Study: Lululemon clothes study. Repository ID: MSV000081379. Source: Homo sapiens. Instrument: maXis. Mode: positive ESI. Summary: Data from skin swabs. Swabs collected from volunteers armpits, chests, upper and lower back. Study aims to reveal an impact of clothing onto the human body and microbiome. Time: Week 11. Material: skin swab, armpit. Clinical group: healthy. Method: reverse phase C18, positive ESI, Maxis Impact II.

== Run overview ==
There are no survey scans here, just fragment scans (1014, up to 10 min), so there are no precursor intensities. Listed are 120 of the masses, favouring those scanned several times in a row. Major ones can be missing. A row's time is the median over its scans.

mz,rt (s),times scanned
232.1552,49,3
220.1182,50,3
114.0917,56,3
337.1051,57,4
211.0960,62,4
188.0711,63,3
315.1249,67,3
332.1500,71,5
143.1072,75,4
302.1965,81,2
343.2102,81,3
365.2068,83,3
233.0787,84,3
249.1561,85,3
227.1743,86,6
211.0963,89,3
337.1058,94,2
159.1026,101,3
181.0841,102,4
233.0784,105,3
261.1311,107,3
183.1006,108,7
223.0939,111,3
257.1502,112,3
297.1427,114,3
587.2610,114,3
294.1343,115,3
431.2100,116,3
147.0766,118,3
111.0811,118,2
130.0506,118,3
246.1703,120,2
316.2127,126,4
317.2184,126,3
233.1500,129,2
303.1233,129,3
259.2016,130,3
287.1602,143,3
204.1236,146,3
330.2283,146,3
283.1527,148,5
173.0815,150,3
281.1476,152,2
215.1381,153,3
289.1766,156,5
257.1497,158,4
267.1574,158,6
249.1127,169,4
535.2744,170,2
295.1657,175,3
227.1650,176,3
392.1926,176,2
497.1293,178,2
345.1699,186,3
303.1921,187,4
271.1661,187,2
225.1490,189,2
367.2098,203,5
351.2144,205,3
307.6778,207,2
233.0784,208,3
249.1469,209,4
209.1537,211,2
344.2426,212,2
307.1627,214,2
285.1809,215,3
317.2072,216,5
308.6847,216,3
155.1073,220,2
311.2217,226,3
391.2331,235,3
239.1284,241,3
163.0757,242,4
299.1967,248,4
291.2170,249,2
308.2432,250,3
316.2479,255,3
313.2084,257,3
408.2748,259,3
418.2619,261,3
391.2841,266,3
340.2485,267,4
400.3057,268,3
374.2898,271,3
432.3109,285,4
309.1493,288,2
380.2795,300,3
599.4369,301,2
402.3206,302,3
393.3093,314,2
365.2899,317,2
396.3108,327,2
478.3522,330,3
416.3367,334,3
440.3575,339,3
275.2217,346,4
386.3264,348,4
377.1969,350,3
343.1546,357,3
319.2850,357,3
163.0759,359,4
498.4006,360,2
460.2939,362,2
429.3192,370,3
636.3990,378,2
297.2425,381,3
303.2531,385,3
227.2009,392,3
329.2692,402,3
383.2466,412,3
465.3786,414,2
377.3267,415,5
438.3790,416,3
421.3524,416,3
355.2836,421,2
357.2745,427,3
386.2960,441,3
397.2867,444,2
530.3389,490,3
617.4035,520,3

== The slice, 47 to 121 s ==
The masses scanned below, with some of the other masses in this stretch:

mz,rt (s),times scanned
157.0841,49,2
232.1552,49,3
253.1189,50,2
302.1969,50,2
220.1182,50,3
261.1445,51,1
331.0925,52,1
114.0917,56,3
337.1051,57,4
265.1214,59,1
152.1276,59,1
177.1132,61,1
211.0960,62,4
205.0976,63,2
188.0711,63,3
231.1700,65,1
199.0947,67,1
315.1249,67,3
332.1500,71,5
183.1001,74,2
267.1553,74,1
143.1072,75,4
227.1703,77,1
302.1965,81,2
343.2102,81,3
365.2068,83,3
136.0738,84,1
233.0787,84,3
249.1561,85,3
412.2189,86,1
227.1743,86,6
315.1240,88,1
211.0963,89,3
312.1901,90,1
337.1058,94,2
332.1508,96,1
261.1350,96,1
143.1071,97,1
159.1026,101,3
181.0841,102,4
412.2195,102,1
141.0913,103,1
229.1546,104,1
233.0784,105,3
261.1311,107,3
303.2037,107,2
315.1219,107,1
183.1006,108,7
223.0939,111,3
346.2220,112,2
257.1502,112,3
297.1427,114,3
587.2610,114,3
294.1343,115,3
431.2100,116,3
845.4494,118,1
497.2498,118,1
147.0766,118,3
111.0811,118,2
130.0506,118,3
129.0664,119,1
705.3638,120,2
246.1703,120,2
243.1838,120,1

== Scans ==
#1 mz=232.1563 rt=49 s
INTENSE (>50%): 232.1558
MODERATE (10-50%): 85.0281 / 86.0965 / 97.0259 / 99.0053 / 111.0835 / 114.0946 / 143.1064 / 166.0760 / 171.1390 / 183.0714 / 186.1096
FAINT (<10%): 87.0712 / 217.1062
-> Tentative composition C11H22NO4+. A better scan would help confirm this.

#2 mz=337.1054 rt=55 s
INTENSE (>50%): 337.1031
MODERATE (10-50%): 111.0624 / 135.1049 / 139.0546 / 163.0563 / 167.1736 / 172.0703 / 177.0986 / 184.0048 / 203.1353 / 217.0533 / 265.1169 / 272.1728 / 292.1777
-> Tentative composition C18H18NaO5+. This ion alone may not settle the call.

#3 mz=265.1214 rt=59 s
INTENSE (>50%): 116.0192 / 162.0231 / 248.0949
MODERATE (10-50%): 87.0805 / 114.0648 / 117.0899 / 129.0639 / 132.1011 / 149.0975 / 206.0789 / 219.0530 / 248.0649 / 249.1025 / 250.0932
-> Tentative composition C10H21N2O4S+. A better scan would help confirm this. Estimated probability 0.78.
Assigned peaks:
  m/z 87.0805 C5H11O+
  m/z 117.0899 C6H13O2+
  m/z 132.1011 C6H14NO2+
  m/z 162.0231 C5H8NO3S+
  m/z 248.0949 C10H18NO4S+ loss of NH3

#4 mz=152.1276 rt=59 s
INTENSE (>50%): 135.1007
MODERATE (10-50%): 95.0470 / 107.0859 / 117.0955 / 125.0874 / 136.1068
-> The ion is C6H18NO3+. A better scan would help confirm this.

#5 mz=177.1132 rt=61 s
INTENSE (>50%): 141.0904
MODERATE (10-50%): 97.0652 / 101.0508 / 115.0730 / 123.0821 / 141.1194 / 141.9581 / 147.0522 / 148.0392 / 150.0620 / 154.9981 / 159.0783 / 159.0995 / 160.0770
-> The ion is C8H17O4+. A better scan would help confirm this. Much of the strong signal is not assigned to this ion.

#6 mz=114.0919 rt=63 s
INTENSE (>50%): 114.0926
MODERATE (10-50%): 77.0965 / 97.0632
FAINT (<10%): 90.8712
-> The ion is C6H12NO+. Estimated probability 0.93.
Assigned peaks:
  m/z 97.0632 C6H9O+ loss of NH3
  m/z 114.0926 C6H12NO+ (precursor)

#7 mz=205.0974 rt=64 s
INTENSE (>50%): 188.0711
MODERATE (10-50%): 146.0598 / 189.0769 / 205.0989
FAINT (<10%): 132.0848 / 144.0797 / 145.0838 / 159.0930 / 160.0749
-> C11H12N2O2, [M+H]+: Tryptophan or an isomer (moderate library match). NC(Cc1c[nH]c2ccccc12)C(=O)O Ambiguous: O=C(O)CNCc1c[nH]c2ccccc12 fits too. Belongs to Organoheterocyclic compounds / Indoles and derivatives.
Assigned peaks:
  m/z 144.0797 C10H10N+ loss of CH3NO2
  m/z 146.0598 C9H8NO+ loss of C2H5NO
  m/z 159.0930 C10H11N2+ loss of CH2O2
  m/z 188.0711 C11H10NO2+ loss of NH3
  m/z 205.0989 C11H13N2O2+ (precursor)

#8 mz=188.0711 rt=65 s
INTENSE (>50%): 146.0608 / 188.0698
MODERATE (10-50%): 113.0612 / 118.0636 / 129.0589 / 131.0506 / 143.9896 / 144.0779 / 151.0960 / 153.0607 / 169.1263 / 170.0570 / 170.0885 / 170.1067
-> Appears at about the same time as scan 7, and the two masses fit one molecule, C11H12N2O2, as [M+H]+ there and [M+H-NH3]+ here. So this ion is probably C11H10NO2+.

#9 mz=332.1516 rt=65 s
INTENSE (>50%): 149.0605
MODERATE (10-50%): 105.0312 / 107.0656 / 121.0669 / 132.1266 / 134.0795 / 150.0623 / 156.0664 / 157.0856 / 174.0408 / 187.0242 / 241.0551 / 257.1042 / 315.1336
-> Tentatively Diethylene glycol dibenzoate, O=C(OCCOCCOC(=O)c1ccccc1)c1ccccc1 (C18H18O5, [M+NH4]+). A better scan would help confirm this. Estimated probability 0.69.
Assigned peaks:
  m/z 149.0605 C9H9O2+
  m/z 156.0664 C7H10NO3+
  m/z 157.0856 C8H13O3+
  m/z 174.0408 C6H8NO5+
Possible structures for C18H18O5 [M+NH4]+ (probability):
  Diethylene glycol dibenzoate, O=C(OCCOCCOC(=O)c1ccccc1)c1ccccc1 (69%)
  not listed (31%)

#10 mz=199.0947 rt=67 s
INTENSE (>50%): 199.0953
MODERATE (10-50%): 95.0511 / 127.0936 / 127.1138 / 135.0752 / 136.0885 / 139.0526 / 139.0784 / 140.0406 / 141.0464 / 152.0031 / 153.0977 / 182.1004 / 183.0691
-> Tentative composition C10H15O4+. A better scan would help confirm this. Much of the strong signal is not assigned to this ion.

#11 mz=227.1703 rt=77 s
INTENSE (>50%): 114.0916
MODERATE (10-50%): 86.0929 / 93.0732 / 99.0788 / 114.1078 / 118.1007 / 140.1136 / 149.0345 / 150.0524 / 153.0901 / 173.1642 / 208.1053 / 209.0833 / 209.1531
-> The ion at 114.0916 would be the monomer if this is a proton-bound dimer. Formula: undetermined. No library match.

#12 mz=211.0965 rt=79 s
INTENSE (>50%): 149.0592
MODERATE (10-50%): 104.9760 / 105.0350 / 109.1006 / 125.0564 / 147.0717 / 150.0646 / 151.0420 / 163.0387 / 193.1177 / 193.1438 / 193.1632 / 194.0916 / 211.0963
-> Ion C11H15O4+, likely [M+H]+ of C11H14O4; structure open. Estimated probability 0.81.
Assigned peaks:
  m/z 105.0350 C7H5O+
  m/z 109.1006 C8H13+
  m/z 149.0592 C9H9O2+ loss of C2H6O2
  m/z 163.0387 C9H7O3+
  m/z 211.0963 C11H15O4+ (precursor)
Possible structures for C11H14O4 [M+H]+ (probability):
  2-(2-Hydroxyethoxy)ethyl benzoate, O=C(OCCOCCO)c1ccccc1 (46%)
  not listed (54%)

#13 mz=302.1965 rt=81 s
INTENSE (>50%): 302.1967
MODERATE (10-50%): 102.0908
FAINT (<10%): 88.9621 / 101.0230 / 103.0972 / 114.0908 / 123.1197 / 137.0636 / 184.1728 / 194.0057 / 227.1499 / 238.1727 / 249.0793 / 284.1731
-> Tentative composition C15H28NO5+. Estimated probability 0.60.
Assigned peaks:
  m/z 101.0230 C4H5O3+
  m/z 102.0908 C5H12NO+
  m/z 114.0908 C6H12NO+
  m/z 302.1967 C15H28NO5+ (precursor)
Possible structures for C15H27NO5 [M+H]+ (probability):
  CCON1C(C)(C)CC(OC(=O)CCC(=O)O)CC1(C)C (14%)
  CC1(C)CC(OC(=O)CCC(=O)O)CC(C)(C)N1CCO (11%)
  not listed (75%)

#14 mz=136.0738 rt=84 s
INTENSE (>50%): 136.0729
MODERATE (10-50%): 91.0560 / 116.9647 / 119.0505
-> Tentative composition C6H11NNaO+. A better scan would help confirm this.

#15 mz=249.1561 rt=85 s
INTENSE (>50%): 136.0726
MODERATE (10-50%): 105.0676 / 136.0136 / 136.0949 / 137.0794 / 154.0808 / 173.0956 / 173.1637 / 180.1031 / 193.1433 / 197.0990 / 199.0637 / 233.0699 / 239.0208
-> The ion is C12H22N2NaO2+. A better scan would help confirm this. Estimated probability 0.98.
Assigned peaks:
  m/z 136.0726 C6H11NNaO+
  m/z 173.0956 C10H14NaO+ loss of C2H8N2O
  m/z 173.1637 C9H21N2O+ loss of C3HNaO
  m/z 180.1031 C10H14NO2+

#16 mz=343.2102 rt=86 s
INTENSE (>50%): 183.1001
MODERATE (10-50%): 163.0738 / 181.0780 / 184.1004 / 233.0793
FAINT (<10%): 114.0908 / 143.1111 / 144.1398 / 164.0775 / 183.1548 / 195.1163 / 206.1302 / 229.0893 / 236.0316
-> The ion is C16H32NaO6+. A better scan would help confirm this. Estimated probability 0.95.

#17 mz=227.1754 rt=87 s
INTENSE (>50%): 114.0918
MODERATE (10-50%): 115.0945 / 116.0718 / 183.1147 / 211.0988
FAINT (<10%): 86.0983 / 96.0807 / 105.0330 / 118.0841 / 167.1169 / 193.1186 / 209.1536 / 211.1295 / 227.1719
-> The ion is C12H23N2O2+. Estimated probability 0.96.
Assigned peaks:
  m/z 86.0983 C5H12N+
  m/z 96.0807 C6H10N+
  m/z 105.0330 C7H5O+
  m/z 114.0918 C6H12NO+
  m/z 116.0718 C5H10NO2+
  m/z 167.1169 C9H15N2O+ loss of C3H8O
  m/z 183.1147 C9H15N2O2+ loss of C3H8

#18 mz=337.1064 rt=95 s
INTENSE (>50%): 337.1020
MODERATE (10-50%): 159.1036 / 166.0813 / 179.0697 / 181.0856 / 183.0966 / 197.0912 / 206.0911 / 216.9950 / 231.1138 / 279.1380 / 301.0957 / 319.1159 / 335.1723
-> Tentative composition C18H18NaO5+. This ion alone may not settle the call.

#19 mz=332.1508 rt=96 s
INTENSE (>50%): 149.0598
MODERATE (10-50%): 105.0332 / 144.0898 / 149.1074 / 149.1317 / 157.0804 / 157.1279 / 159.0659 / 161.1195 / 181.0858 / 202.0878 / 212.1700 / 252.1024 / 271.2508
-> Tentatively Diethylene glycol dibenzoate, O=C(OCCOCCOC(=O)c1ccccc1)c1ccccc1 (C18H18O5, [M+NH4]+). A better scan would help confirm this. Estimated probability 0.70.
Assigned peaks:
  m/z 105.0332 C7H5O+
  m/z 149.0598 C9H9O2+
  m/z 149.1317 C11H17+
  m/z 159.0659 C7H11O4+
  m/z 181.0858 C10H13O3+
  m/z 202.0878 C12H12NO2+
  m/z 252.1024 C16H14NO2+
Possible structures for C18H18O5 [M+NH4]+ (probability):
  Diethylene glycol dibenzoate, O=C(OCCOCCOC(=O)c1ccccc1)c1ccccc1 (70%)
  not listed (30%)

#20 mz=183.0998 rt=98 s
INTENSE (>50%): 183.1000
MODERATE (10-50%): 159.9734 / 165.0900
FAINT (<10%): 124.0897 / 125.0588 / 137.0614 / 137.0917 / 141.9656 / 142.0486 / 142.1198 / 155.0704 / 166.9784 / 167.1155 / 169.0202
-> Tentative composition C8H16NaO3+. A better scan would help confirm this.

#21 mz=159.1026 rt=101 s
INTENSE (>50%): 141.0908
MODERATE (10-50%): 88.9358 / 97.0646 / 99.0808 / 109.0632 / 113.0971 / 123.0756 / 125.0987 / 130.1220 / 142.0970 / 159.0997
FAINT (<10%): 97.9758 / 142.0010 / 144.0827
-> Ion C8H15O3+, likely [M+H]+ of C8H14O3; structure open. Estimated probability 0.83.
Assigned peaks:
  m/z 97.0646 C6H9O+ loss of C2H6O2
  m/z 99.0808 C6H11O+ loss of C2H4O2
  m/z 109.0632 C7H9O+
  m/z 113.0971 C7H13O+ loss of CH2O2
  m/z 141.0908 C8H13O2+ loss of H2O

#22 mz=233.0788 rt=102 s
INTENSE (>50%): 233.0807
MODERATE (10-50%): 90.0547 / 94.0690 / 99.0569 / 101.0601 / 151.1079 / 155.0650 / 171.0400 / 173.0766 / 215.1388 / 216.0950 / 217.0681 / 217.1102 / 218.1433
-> Tentative composition C11H14NaO4+. This ion alone may not settle the call.

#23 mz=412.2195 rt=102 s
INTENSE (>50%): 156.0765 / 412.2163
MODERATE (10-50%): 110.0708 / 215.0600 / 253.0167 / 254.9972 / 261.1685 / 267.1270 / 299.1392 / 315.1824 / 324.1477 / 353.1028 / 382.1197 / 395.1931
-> Neutral losses: NH3 to 395.1931. Ranked ion formulas (unconfirmed): C17H34NO10+ 0.23. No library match.

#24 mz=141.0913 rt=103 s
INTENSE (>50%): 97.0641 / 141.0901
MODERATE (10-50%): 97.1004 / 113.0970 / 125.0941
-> Comes out with scan 21, and together they fit one molecule, C8H14O3, as [M+H]+ there and [M+H-H2O]+ here. The ion is then C8H13O2+.
Assigned peaks:
  m/z 97.0641 C6H9O+ loss of C2H4O
  m/z 97.1004 C7H13+ loss of CO2
  m/z 113.0970 C7H13O+ loss of CO
  m/z 141.0901 C8H13O2+ (precursor)

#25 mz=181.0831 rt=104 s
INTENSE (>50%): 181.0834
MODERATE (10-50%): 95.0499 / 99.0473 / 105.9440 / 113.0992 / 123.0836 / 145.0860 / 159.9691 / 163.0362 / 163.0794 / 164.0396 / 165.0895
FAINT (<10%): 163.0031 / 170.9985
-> Appears at about the same time as scan 21, and together they fit one molecule, C8H14O3, as [M+H]+ there and [M+Na]+ here. So this ion is probably C8H14NaO3+.

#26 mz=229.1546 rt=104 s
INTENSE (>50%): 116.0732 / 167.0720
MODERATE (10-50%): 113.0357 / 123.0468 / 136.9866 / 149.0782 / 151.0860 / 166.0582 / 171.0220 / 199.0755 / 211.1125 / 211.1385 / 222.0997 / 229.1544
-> Tentative composition C11H21N2O3+. A better scan would help confirm this. Much of the strong signal is not assigned to this ion.

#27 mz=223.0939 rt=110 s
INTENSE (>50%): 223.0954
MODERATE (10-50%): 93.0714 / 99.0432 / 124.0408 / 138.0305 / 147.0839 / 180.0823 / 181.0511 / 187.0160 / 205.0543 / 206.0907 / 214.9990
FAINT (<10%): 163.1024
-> Tentative composition C10H16NaO4+. This ion alone may not settle the call.

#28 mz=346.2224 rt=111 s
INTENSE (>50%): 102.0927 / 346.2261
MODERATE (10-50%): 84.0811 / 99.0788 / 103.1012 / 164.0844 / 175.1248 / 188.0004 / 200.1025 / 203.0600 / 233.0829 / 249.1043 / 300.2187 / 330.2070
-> Neutral losses: CH2O2 to 300.2187. Fragments with one fitting formula: 84.0811 C5H10N+. Formula: undetermined. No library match.

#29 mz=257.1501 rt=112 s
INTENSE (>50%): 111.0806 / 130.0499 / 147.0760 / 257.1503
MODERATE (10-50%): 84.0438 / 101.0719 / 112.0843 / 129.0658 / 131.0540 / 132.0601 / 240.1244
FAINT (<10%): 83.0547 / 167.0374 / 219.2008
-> Ion C12H21N2O4+, likely [M+H]+ of C12H20N2O4; structure open. Estimated probability 0.90. Likely class: Carboxylic acids and derivatives.
Assigned peaks:
  m/z 84.0438 C4H6NO+
  m/z 101.0719 C4H9N2O+
  m/z 111.0806 C7H11O+
  m/z 129.0658 C5H9N2O2+
  m/z 130.0499 C5H8NO3+
  m/z 147.0760 C5H11N2O3+
  m/z 240.1244 C12H18NO4+ loss of NH3
  m/z 257.1503 C12H21N2O4+ (precursor)

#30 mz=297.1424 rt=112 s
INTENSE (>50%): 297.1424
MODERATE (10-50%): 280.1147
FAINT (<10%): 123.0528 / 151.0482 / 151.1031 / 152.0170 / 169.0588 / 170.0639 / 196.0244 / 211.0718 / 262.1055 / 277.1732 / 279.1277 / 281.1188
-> Tentative composition C12H22N2NaO5+. A better scan would help confirm this.

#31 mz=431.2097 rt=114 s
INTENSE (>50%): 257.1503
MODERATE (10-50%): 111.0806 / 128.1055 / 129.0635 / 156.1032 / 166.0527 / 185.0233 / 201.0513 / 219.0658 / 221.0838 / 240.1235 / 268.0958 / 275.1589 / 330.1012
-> Formula: undetermined. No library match.

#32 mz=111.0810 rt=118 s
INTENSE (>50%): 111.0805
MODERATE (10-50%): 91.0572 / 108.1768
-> Tentative composition C7H11O+. May be an in-source fragment.

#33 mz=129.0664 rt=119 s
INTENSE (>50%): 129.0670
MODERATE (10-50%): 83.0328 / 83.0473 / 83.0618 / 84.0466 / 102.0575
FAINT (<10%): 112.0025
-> Tentative composition C5H9N2O2+.

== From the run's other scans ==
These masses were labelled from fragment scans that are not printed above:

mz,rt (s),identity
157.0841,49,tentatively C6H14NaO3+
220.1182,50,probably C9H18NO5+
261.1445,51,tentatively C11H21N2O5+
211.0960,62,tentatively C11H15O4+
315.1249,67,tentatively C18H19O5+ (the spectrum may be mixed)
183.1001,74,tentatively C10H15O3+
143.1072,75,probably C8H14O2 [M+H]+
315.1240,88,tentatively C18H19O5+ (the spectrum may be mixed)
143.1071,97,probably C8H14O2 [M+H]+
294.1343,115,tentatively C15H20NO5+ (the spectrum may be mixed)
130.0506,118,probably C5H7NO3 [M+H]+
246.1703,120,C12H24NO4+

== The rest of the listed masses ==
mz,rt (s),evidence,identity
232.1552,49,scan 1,tentatively C11H22NO4+
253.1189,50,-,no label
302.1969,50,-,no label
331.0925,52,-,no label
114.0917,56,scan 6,C6H12NO+
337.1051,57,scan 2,tentatively C18H18NaO5+
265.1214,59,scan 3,tentatively C10H21N2O4S+
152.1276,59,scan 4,probably C6H18NO3+
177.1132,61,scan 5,probably C8H17O4+ (the spectrum may be mixed)
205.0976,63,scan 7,"tentatively Tryptophan or an isomer, C11H12N2O2 [M+H]+"
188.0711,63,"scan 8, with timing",probably [M+H-NH3]+ of the molecule that gives 205.0976 (tentatively Tryptophan or an isomer)
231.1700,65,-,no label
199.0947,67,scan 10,tentatively C10H15O4+ (the spectrum may be mixed)
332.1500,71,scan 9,"tentatively Diethylene glycol dibenzoate, C18H18O5 [M+NH4]+, usually a lab contaminant"
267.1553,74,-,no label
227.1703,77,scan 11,no label
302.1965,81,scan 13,tentatively C15H28NO5+
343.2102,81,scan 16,probably C16H32NaO6+
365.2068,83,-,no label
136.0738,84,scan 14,tentatively C6H11NNaO+
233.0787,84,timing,probably [M+Na]+ of the molecule that gives 211.0963 (C11H14O4)
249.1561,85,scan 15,probably C12H22N2NaO2+
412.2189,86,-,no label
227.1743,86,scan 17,C12H23N2O2+
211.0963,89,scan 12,probably C11H14O4 [M+H]+
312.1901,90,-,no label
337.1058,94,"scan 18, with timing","probably [M+Na]+ of the molecule that gives 332.1508 (tentatively Diethylene glycol dibenzoate), usually a lab contaminant"
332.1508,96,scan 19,"tentatively Diethylene glycol dibenzoate, C18H18O5 [M+NH4]+, usually a lab contaminant"
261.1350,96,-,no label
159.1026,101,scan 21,probably C8H14O3 [M+H]+
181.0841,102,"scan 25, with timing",probably [M+Na]+ of the molecule that gives 159.1026 (C8H14O3)
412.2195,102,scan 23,no label
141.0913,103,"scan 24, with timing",probably [M+H-H2O]+ of the molecule that gives 159.1026 (C8H14O3)
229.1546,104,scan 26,tentatively C11H21N2O3+ (the spectrum may be mixed)
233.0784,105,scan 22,tentatively C11H14NaO4+
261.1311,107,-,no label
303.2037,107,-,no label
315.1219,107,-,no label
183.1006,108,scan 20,tentatively C8H16NaO3+
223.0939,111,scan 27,tentatively C10H16NaO4+
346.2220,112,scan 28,no label
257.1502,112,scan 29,probably C12H20N2O4 [M+H]+
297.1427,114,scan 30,tentatively C12H22N2NaO5+
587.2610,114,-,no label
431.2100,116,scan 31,no label
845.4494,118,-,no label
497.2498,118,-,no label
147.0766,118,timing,probably [M+NH4]+ of the molecule that gives 130.0506 (C5H7NO3)
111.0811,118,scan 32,tentatively C7H11O+
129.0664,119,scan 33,tentatively C5H9N2O2+
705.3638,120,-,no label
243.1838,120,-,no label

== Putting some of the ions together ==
- At 63 s, 2 masses probably come from one molecule, tentatively Tryptophan or an isomer (C11H12N2O2): 205.0976 [M+H]+ and 188.0711 [M+H-NH3]+.
- At 89 s, 2 masses probably come from one molecule, C11H14O4: 211.0963 [M+H]+ and 233.0787 [M+Na]+.
- At 96 s, 2 masses probably come from one molecule, tentatively Diethylene glycol dibenzoate (C18H18O5), usually a lab contaminant: 332.1508 [M+NH4]+ and 337.1058 [M+Na]+.
- At 101 s, 3 masses probably come from one molecule, C8H14O3: 159.1026 [M+H]+, 181.0841 [M+Na]+ and 141.0913 [M+H-H2O]+.
- At 118 s, 2 masses probably come from one molecule, C5H7NO3: 130.0506 [M+H]+ and 147.0766 [M+NH4]+.